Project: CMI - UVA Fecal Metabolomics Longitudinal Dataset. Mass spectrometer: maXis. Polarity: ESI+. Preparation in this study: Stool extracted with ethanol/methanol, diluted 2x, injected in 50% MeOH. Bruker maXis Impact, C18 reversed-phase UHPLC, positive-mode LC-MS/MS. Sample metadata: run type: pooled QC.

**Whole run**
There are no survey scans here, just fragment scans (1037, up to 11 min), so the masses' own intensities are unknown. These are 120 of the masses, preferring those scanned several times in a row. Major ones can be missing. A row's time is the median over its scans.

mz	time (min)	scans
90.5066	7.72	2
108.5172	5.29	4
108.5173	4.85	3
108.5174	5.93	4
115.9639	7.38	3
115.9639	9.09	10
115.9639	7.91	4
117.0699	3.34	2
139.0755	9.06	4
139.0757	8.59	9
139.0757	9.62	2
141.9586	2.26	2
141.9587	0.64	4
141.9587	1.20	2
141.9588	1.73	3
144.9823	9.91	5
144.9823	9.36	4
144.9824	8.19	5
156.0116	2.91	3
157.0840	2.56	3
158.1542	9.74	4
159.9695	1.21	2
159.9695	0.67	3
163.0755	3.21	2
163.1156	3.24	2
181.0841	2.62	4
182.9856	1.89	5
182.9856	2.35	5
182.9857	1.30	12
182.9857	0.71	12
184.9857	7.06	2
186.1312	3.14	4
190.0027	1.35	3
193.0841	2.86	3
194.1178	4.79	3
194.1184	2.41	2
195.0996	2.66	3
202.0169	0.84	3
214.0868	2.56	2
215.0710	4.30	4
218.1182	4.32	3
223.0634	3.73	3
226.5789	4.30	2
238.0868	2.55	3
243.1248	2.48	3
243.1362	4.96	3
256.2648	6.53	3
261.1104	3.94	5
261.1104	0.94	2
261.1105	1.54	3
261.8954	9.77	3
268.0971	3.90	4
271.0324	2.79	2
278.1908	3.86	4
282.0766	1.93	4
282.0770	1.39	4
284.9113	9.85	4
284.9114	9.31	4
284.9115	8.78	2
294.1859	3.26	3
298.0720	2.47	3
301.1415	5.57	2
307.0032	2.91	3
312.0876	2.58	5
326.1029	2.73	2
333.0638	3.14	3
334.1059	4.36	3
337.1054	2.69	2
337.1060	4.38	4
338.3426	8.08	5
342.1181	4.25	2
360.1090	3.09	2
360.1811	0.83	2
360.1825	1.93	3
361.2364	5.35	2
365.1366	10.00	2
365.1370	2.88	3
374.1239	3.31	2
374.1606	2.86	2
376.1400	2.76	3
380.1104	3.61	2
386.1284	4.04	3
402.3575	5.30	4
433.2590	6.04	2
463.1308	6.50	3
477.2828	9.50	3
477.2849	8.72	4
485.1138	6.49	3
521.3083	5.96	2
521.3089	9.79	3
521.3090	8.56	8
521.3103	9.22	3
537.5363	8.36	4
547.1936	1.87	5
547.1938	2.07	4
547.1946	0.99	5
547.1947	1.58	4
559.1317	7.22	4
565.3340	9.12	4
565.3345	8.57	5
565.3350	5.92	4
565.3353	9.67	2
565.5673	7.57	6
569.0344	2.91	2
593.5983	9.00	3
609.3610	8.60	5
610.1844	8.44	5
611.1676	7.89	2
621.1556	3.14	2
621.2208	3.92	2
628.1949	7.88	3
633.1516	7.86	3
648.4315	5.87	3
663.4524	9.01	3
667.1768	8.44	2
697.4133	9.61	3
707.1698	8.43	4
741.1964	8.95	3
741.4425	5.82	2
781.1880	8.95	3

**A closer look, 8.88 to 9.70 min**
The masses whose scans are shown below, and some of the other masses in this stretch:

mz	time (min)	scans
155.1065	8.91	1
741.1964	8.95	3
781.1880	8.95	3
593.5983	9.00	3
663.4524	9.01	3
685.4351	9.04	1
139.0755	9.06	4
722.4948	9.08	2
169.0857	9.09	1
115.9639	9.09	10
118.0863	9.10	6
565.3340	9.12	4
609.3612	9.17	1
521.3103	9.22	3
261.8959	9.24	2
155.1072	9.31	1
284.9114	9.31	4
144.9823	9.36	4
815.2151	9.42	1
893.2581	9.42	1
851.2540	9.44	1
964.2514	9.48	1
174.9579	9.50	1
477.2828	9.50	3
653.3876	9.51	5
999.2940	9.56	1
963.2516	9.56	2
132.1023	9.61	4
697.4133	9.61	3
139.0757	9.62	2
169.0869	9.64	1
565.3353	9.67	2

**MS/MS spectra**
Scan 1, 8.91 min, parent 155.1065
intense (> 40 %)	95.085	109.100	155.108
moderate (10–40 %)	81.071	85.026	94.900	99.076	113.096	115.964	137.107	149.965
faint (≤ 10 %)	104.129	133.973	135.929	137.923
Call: Ion C9H15O2+, likely [M+H]+ of C9H14O2; structure open.

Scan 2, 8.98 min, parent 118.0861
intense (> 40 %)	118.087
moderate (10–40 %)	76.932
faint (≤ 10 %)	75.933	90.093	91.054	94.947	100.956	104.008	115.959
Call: Tentative composition C5H12NO2+.

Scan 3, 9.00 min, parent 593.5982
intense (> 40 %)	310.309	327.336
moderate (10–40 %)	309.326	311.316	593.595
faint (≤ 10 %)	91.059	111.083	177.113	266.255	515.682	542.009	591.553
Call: Tentatively CCCCCCCCCCCCCCCCCC(=O)NCCNC(=O)CCCCCCCCCCCCCCCCC or a related isomer (C38H76N2O2, [M+H]+). Estimated probability 0.70. Class: Fatty Acyls.
Assigned peaks:
593.595 = precursor
327.336 = C20H43N2O+
310.309 = C20H40NO+
309.326 = C20H41N2+

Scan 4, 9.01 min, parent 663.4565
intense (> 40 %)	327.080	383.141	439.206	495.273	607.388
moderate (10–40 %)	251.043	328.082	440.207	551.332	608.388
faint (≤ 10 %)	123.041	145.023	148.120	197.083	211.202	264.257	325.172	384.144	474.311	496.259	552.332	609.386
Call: Likely Tris(2,4-di-tert-butylphenyl)phosphate, CC(C)(C)c1ccc(OP(=O)(Oc2ccc(C(C)(C)C)cc2C(C)(C)C)Oc2ccc(C(C)(C)C)cc2C(C)(C)C)c(C(C)(C)C)c1 (C42H63O4P, [M+H]+). Estimated probability 0.73.
Candidates for C42H63O4P [M+H]+, with the chance of each:
Tris(2,4-di-tert-butylphenyl)phosphate, CC(C)(C)c1ccc(OP(=O)(Oc2ccc(C(C)(C)C)cc2C(C)(C)C)Oc2ccc(C(C)(C)C)cc2C(C)(C)C)c(C(C)(C)C)c1, p=0.73
not listed, p=0.27
Assigned peaks:
607.388 = C38H56O4P+ (loss of C4H8)
551.332 = C34H48O4P+ (loss of C8H16)
439.206 = C26H32O4P+
383.141 = C22H24O4P+

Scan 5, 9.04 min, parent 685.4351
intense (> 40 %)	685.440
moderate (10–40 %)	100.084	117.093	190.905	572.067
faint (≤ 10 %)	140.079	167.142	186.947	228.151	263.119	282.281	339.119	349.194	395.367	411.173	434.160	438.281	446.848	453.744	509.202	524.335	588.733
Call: Comes out with scan 4, and the two masses fit one molecule, C42H63O4P, as [M+H]+ there and [M+Na]+ here. So this ion is probably C42H63NaO4P+.

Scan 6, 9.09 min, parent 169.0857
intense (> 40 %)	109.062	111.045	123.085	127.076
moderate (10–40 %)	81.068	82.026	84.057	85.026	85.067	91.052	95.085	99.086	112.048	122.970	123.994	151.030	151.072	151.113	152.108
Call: Precursor loses C2H2O to 127.076, C2H2O3 to 95.085. Fragments with one fitting formula: 127.076 C7H11O2+, 111.045 C6H7O2+, 95.085 C7H11+.

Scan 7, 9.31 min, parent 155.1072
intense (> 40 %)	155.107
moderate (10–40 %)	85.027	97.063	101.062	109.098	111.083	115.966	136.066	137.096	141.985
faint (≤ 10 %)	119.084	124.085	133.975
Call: Tentative composition C9H15O2+. Some main peaks are unassigned, so the spectrum may be mixed.

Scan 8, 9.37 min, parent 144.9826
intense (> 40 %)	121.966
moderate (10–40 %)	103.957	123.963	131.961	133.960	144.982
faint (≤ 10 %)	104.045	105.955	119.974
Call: Reads as inorganic or metal-containing ion. Estimated probability 0.80.

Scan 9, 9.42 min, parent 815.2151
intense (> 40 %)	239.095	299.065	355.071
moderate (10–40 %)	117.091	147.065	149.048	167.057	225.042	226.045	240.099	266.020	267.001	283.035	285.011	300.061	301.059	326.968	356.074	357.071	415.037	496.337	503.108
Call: Reads as siloxane background ion. Estimated probability 0.95.

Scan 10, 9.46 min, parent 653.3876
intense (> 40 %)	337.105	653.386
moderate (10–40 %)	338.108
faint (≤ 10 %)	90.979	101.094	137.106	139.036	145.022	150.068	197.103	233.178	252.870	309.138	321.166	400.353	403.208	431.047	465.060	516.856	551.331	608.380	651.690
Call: Tentative composition C35H57O11+. A better scan would help confirm this. Estimated probability 0.56.
Assigned peaks:
653.386 = precursor
337.105 = C20H17O5+

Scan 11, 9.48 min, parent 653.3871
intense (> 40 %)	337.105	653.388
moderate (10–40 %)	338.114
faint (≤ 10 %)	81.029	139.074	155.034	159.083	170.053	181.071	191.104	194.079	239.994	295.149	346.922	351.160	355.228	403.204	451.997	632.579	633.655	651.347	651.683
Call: Tentative composition C35H57O11+. A better scan would help confirm this.

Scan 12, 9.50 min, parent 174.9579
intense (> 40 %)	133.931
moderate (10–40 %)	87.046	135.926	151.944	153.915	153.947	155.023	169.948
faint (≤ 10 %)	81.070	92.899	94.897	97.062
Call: Reads as inorganic or metal-containing ion. Estimated probability 0.80.

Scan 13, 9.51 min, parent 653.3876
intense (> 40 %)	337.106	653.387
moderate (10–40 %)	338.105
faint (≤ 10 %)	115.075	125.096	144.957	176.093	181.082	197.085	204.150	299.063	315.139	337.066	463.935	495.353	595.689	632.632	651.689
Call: Tentative composition C35H57O11+. A better scan would help confirm this. Estimated probability 0.67.
Assigned peaks:
653.387 = precursor
495.353 = C25H51O9+ (loss of C10H6O2)
337.106 = C20H17O5+
315.139 = C22H19O2+
125.096 = C8H13O+
115.075 = C6H11O2+

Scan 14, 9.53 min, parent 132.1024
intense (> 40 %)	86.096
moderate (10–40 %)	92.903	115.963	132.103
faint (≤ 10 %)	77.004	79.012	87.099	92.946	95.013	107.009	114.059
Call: Ion C6H14NO2+, likely [M+H]+ of C6H13NO2; structure open. Estimated probability 0.92. Class: Carboxylic acids and derivatives. A better scan would help confirm this.
Candidates for C6H13NO2 [M+H]+, with the chance of each:
Leucine, CC(C)CC(N)C(=O)O, p=0.47
Isoleucine, CCC(C)C(N)C(=O)O, p=0.06
not listed, p=0.47
Assigned peaks:
132.103 = precursor
86.096 = C5H12N+ (loss of CH2O2)

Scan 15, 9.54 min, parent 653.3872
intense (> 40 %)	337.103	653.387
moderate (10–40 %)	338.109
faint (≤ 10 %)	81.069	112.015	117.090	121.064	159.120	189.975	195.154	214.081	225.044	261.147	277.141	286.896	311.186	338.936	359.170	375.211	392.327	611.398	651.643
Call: Tentative composition C35H57O11+. A better scan would help confirm this.

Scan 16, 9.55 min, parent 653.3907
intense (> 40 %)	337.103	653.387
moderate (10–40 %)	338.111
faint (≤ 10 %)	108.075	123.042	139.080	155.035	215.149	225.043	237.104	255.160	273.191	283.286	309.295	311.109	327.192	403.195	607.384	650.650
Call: Tentative composition C35H57O11+. A better scan would help confirm this.

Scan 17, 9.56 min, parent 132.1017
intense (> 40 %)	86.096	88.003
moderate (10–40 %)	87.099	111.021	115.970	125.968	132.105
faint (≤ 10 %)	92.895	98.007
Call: Composition C6H14NO2+; not identified further. A better scan would help confirm this.

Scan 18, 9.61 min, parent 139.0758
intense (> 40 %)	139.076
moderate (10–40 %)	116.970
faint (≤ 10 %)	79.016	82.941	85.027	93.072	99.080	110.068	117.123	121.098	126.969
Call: Tentative composition C8H11O2+.

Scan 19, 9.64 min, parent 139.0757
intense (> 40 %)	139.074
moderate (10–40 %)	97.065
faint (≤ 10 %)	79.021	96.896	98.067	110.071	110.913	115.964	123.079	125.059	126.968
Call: Ion C8H11O2+, likely [M+H]+ of C8H10O2; structure open.

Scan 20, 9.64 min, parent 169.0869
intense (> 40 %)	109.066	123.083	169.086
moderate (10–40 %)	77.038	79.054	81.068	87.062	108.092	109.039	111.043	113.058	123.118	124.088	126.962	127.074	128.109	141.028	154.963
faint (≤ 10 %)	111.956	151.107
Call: Tentative composition C9H13O3+.

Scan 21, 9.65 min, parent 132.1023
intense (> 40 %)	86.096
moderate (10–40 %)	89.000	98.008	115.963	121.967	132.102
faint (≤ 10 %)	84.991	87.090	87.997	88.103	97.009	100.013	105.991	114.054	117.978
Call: Tentatively Leucine, CC(C)CC(N)C(=O)O or a related isomer (C6H13NO2, [M+H]+). A better scan would help confirm this. Estimated probability 0.63.
Assigned peaks:
132.102 = precursor
86.096 = C5H12N+ (loss of CH2O2)

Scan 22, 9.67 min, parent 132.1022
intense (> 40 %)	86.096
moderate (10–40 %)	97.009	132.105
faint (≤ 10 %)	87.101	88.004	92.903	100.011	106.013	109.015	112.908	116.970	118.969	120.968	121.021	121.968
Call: Ion C6H14NO2+, likely [M+H]+ of C6H13NO2; structure open. A better scan would help confirm this. Estimated probability 0.93.
Candidates for C6H13NO2 [M+H]+, with the chance of each:
Leucine, CC(C)CC(N)C(=O)O, p=0.47
Isoleucine, CCC(C)C(N)C(=O)O, p=0.06
not listed, p=0.47
Assigned peaks:
86.096 = C5H12N+ (loss of CH2O2)

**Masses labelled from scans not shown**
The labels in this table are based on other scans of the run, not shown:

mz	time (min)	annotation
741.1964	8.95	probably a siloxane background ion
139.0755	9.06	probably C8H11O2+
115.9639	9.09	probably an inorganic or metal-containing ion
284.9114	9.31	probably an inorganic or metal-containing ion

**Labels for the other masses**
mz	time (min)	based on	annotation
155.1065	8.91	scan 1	probably C9H14O2 [M+H]+
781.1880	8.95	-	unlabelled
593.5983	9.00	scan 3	tentatively CCCCCCCCCCCCCCCCCC(=O)NCCNC(=O)CCCCCCCCCCCCCCCCC or an isomer, C38H76N2O2 [M+H]+, usually a lab contaminant
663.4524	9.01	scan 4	likely Tris(2,4-di-tert-butylphenyl)phosphate, C42H63O4P [M+H]+, usually a lab contaminant
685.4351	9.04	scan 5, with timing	probably [M+Na]+ of the molecule that gives 663.4524 (likely Tris(2,4-di-tert-butylphenyl)phosphate), usually a lab contaminant
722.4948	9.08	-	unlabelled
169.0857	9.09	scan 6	unlabelled
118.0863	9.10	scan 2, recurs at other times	tentatively C5H12NO2+ (perhaps background, or a peak's tail)
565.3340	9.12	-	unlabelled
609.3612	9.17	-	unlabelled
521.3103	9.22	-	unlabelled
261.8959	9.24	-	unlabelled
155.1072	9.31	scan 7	tentatively C9H15O2+ (the spectrum may be mixed)
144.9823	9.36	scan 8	probably an inorganic or metal-containing ion
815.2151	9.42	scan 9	probably a siloxane background ion
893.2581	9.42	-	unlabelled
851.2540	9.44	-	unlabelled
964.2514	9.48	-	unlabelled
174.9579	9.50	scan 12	probably an inorganic or metal-containing ion
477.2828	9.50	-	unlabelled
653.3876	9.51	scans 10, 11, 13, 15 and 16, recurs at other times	tentatively C35H57O11+ (perhaps background, or a peak's tail)
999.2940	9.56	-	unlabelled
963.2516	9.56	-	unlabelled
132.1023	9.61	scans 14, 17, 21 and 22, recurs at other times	tentatively Leucine or an isomer, C6H13NO2 [M+H]+ (perhaps background, or a peak's tail)
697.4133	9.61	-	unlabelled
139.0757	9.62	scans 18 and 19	probably C8H10O2 [M+H]+
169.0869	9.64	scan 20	tentatively C9H13O3+
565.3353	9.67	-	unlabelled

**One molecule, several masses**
- At 9.01 min, 2 masses probably come from one molecule, likely Tris(2,4-di-tert-butylphenyl)phosphate (C42H63O4P), usually a lab contaminant: 663.4524 [M+H]+ and 685.4351 [M+Na]+.